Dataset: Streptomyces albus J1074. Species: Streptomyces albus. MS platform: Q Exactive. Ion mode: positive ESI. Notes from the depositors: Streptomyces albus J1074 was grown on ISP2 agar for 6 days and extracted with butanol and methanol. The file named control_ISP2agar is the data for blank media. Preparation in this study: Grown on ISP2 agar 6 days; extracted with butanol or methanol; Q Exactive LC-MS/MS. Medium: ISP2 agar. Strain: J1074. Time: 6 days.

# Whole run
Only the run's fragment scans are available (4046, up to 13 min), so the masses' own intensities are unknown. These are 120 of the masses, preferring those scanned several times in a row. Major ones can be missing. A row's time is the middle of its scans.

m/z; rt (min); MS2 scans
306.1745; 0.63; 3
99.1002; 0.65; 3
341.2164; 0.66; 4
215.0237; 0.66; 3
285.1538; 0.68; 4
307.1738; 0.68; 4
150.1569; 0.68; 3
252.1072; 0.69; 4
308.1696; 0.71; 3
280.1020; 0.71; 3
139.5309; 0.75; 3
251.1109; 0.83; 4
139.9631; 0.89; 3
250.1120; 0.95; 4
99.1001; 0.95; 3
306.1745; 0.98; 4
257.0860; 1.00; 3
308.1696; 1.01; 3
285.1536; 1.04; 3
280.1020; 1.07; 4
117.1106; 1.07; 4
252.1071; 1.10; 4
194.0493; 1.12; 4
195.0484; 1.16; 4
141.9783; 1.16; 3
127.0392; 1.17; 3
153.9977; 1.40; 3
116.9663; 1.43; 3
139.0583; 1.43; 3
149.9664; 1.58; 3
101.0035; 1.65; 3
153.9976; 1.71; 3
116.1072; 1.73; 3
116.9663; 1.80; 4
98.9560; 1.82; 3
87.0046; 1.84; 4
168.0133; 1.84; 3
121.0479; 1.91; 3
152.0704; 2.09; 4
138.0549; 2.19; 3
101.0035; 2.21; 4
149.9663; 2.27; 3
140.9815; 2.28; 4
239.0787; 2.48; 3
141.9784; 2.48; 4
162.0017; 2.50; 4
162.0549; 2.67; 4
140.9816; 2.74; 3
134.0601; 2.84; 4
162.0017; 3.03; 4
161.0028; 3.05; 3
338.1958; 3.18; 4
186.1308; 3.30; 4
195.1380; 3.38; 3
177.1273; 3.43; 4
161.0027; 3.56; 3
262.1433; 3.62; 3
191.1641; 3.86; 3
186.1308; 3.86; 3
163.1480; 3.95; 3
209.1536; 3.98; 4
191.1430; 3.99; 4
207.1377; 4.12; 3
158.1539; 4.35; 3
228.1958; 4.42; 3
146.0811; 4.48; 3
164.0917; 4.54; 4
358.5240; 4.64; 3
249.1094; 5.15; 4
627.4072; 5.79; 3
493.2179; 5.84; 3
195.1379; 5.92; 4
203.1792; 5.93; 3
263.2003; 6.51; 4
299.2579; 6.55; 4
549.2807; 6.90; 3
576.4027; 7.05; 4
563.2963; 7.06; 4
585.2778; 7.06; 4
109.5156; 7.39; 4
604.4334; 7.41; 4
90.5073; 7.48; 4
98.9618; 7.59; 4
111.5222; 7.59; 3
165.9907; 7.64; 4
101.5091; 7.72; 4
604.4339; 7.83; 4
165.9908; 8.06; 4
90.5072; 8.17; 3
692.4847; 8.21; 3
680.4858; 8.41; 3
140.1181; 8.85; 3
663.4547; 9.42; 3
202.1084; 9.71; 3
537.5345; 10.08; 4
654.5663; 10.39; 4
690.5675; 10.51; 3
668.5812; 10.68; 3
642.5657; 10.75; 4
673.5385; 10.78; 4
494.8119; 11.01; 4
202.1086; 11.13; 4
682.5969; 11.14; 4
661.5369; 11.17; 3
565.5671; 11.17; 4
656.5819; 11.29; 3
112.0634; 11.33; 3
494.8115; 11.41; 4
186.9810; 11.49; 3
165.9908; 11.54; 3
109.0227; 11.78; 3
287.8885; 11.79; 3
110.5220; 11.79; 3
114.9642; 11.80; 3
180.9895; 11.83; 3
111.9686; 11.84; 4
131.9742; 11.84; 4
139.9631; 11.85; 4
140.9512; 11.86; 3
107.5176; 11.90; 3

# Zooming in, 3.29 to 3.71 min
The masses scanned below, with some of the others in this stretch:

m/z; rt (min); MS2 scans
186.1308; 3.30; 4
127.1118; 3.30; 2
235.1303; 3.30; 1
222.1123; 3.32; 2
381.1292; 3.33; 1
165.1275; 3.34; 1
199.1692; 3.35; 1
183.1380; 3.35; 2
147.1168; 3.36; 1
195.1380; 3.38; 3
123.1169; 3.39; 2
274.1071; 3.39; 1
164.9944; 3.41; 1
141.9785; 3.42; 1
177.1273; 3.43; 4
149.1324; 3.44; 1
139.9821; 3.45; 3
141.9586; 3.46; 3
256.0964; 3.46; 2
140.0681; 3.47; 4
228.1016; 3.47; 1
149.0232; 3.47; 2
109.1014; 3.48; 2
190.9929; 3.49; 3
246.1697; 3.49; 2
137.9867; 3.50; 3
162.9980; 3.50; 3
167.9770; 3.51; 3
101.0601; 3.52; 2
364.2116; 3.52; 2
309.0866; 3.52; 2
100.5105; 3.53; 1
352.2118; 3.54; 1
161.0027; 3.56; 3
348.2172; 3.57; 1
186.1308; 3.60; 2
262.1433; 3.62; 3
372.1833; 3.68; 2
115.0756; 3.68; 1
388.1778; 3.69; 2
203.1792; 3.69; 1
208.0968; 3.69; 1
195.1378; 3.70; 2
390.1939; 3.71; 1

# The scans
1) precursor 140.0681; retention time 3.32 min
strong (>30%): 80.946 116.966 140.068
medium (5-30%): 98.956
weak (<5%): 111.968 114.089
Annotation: Reads as inorganic or metal-containing ion. (p = 0.80)

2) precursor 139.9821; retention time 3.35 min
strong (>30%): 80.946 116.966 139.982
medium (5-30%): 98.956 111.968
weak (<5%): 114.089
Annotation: Reads as inorganic or metal-containing ion. (p = 0.80)

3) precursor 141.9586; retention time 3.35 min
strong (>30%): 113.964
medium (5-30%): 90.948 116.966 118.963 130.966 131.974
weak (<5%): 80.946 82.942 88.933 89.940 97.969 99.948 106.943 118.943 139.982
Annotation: Reads as inorganic or metal-containing ion. (p = 0.80)

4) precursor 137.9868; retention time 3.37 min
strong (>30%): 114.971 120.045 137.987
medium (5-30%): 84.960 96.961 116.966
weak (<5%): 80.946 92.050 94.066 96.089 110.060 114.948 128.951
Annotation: Reads as inorganic or metal-containing ion. (p = 0.80)

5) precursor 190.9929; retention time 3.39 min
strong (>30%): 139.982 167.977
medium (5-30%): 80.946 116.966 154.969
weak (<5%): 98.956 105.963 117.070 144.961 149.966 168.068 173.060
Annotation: Reads as inorganic or metal-containing ion. (p = 0.80)

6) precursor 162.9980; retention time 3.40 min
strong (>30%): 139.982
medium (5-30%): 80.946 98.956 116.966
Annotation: Reads as inorganic or metal-containing ion. (p = 0.80)

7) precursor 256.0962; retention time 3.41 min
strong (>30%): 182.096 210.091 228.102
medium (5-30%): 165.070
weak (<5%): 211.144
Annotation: Likely formula C15H13NO3 ([M+H]+, ion C15H14NO3+). (p = 0.80).
Peaks: 228.102 C14H14NO2+ loss of CO | 210.091 C14H12NO+ loss of CH2O2 | 182.096 C13H12N+ loss of C2H2O3 | 165.070 C13H9+ loss of C2H5NO3
Ranked candidates for C15H13NO3 [M+H]+: O=Cc1ccc2n1C(Cc1ccccc1)C(=O)OC2, p=31% | other, p=69%

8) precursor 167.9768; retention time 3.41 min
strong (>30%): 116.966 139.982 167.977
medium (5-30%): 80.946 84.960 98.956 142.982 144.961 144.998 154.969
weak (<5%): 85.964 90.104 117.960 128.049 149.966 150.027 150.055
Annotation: Reads as inorganic or metal-containing ion. (p = 0.80)

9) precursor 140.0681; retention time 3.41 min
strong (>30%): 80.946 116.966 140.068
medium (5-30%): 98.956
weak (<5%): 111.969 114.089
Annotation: Reads as inorganic or metal-containing ion. (p = 0.80)

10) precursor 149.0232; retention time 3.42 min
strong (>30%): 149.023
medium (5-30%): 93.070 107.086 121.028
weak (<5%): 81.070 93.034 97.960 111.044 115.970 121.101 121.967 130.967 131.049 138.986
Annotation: The ion is C8H5O3+.

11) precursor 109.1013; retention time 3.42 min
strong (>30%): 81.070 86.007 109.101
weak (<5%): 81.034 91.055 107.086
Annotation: Best ion formula, uncertain: C8H13+.

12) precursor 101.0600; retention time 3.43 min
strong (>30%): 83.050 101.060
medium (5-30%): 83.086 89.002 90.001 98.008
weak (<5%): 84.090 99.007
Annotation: Likely formula C5H8O2 ([M+H]+, ion C5H9O2+). (p = 0.87).
Peaks: 101.060 precursor | 83.050 C5H7O+ loss of H2O
Ranked candidates for C5H8O2 [M+H]+: Glutaraldehyde, O=CCCCC=O, p=14% | 3,3-Dimethylacrylic acid, CC(C)=CC(=O)O, p=3% | other, p=83%

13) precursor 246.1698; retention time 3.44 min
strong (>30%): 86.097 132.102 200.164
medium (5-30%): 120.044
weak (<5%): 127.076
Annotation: The ion is C12H24NO4+. (p = 1.00). Class: Carboxylic acids and derivatives.
Peaks: 200.164 C11H22NO2+ loss of CH2O2 | 132.102 C6H14NO2+ | 120.044 C7H6NO+ | 86.097 C5H12N+

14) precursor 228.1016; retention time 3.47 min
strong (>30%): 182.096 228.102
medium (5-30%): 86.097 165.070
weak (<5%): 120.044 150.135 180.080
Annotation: The ion is C14H14NO2+. (p = 1.00).
Peaks: 228.102 precursor | 182.096 C13H12N+ loss of CH2O2 | 165.070 C13H9+ loss of CH5NO2

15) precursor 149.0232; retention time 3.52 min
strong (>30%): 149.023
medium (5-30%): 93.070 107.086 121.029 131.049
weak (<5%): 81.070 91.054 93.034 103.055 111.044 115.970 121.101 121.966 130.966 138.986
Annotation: Best ion formula, uncertain: C8H5O3+. A better scan would help confirm this.

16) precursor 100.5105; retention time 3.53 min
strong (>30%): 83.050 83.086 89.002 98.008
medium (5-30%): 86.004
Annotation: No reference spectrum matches. No formula scored well.

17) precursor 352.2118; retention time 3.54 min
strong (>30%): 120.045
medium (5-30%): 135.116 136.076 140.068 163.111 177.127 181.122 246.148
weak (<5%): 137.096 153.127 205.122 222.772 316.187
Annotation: Likely formula C19H29NO5 ([M+H]+, ion C19H30NO5+). (p = 0.89). Class: Organooxygen compounds.
Peaks: 181.122 C11H17O2+ | 177.127 C12H17O+ | 163.111 C11H15O+ | 136.076 C8H10NO+ | 135.116 C10H15+ | 120.045 C7H6NO+

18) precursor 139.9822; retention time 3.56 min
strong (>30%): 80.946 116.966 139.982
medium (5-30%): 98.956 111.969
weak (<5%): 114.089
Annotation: Reads as inorganic or metal-containing ion. (p = 0.80)

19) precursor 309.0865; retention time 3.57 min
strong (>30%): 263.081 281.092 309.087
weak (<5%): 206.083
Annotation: Likely Flazin, O=C(O)c1cc2c([nH]c3ccccc32)c(-c2ccc(CO)o2)n1 (C17H12N2O4, [M+H]+). (p = 0.76).
Peaks: 309.087 precursor | 281.092 C16H13N2O3+ loss of CO | 263.081 C16H11N2O2+ loss of CH2O2
Ranked candidates for C17H12N2O4 [M+H]+: Flazin, O=C(O)c1cc2c([nH]c3ccccc32)c(-c2ccc(CO)o2)n1, p=76% | other, p=24%

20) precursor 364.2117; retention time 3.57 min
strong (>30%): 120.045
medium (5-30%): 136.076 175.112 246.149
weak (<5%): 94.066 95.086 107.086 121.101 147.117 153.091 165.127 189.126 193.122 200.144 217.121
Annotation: [M+H]+ of C20H29NO5; best candidate, uncertain: CC(C=CC(=O)O)C(O)C(C)CC(C)C(O)CC(=O)c1ccc(N)cc1. (p = 0.69). Class: Fatty Acyls.
Peaks: 246.149 C15H20NO2+ | 193.122 C12H17O2+ | 175.112 C12H15O+ | 165.127 C11H17O+ | 147.117 C11H15+ | 136.076 C8H10NO+ | 120.045 C7H6NO+ | 107.086 C8H11+ | 95.086 C7H11+
Ranked candidates for C20H29NO5 [M+H]+: CC(C=CC(=O)O)C(O)C(C)CC(C)C(O)CC(=O)c1ccc(N)cc1, p=69% | other, p=31%

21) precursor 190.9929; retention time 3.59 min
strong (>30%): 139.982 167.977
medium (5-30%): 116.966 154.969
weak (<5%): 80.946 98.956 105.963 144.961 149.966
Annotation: Reads as inorganic or metal-containing ion. (p = 0.80)

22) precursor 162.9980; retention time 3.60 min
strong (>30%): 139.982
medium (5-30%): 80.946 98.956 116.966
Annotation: Reads as inorganic or metal-containing ion. (p = 0.80)

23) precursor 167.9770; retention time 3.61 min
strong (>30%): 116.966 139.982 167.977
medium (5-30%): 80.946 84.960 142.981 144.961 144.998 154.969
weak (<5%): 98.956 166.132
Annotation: Reads as inorganic or metal-containing ion. (p = 0.80)

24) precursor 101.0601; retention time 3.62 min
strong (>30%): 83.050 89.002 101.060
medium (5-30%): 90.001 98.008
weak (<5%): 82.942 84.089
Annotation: Likely formula C5H8O2 ([M+H]+, ion C5H9O2+). (p = 0.87).
Peaks: 101.060 precursor | 83.050 C5H7O+ loss of H2O
Ranked candidates for C5H8O2 [M+H]+: Glutaraldehyde, O=CCCCC=O, p=14% | 3,3-Dimethylacrylic acid, CC(C)=CC(=O)O, p=3% | other, p=83%

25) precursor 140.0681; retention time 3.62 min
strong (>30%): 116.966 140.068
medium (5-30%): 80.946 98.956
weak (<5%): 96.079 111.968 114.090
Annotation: Reads as inorganic or metal-containing ion. (p = 0.80)

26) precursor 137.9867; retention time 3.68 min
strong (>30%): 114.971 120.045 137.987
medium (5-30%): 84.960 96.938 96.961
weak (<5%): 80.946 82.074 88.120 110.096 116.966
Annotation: Reads as inorganic or metal-containing ion. (p = 0.80)

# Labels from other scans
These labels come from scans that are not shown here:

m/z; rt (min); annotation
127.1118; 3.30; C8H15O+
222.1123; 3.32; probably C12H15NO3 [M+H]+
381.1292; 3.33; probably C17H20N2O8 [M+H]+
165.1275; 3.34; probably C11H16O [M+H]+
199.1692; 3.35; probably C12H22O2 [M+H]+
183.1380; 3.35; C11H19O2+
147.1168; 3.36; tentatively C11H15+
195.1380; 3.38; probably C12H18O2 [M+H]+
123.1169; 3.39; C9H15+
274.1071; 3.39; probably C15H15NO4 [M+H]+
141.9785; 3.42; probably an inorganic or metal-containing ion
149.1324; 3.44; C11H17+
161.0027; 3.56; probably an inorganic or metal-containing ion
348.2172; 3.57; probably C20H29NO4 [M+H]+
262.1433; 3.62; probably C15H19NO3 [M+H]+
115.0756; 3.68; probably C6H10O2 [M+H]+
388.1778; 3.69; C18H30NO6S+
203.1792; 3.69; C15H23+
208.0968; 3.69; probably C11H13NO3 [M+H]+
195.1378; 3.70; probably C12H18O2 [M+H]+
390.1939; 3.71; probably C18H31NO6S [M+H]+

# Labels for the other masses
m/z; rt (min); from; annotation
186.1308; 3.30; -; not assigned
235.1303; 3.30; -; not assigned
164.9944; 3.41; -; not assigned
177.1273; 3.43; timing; probably [M+H-H2O]+ of the molecule that gives 195.1380 (C12H18O2)
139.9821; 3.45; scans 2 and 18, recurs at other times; probably an inorganic or metal-containing ion (perhaps background, or a peak's tail)
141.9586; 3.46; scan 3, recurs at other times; probably an inorganic or metal-containing ion (perhaps background, or a peak's tail)
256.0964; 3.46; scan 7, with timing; probably [M+H-H2O]+ of the molecule that gives 274.1071 (C15H15NO4)
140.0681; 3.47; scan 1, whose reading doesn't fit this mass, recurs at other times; not assigned (perhaps background, or a peak's tail)
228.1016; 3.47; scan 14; C14H14NO2+
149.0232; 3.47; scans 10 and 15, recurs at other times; probably C8H5O3+ (perhaps background, or a peak's tail)
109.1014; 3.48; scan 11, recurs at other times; tentatively C8H13+ (perhaps background, or a peak's tail)
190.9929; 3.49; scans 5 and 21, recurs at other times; probably an inorganic or metal-containing ion (perhaps background, or a peak's tail)
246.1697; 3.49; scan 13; C12H24NO4+
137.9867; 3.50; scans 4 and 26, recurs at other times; probably an inorganic or metal-containing ion (perhaps background, or a peak's tail)
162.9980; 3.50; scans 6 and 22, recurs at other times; probably an inorganic or metal-containing ion (perhaps background, or a peak's tail)
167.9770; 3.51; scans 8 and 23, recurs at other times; probably an inorganic or metal-containing ion (perhaps background, or a peak's tail)
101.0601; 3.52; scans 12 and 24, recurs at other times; probably C5H8O2 [M+H]+ (perhaps background, or a peak's tail)
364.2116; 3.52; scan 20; tentatively CC(C=CC(=O)O)C(O)C(C)CC(C)C(O)CC(=O)c1ccc(N)cc1, C20H29NO5 [M+H]+
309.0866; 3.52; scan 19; likely Flazin, C17H12N2O4 [M+H]+
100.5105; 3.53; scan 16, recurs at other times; not assigned (perhaps background, or a peak's tail)
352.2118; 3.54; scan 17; probably C19H29NO5 [M+H]+
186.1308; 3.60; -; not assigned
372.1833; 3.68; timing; probably [M+H-H2O]+ of the molecule that gives 390.1939 (C18H31NO6S)

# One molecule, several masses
- At 3.38 min, 2 masses probably come from one molecule, C12H18O2: 195.1380 [M+H]+ and 177.1273 [M+H-H2O]+.
- At 3.39 min, 2 masses probably come from one molecule, C15H15NO4: 274.1071 [M+H]+ and 256.0964 [M+H-H2O]+.
- At 3.71 min, 2 masses probably come from one molecule, C18H31NO6S: 390.1939 [M+H]+ and 372.1833 [M+H-H2O]+.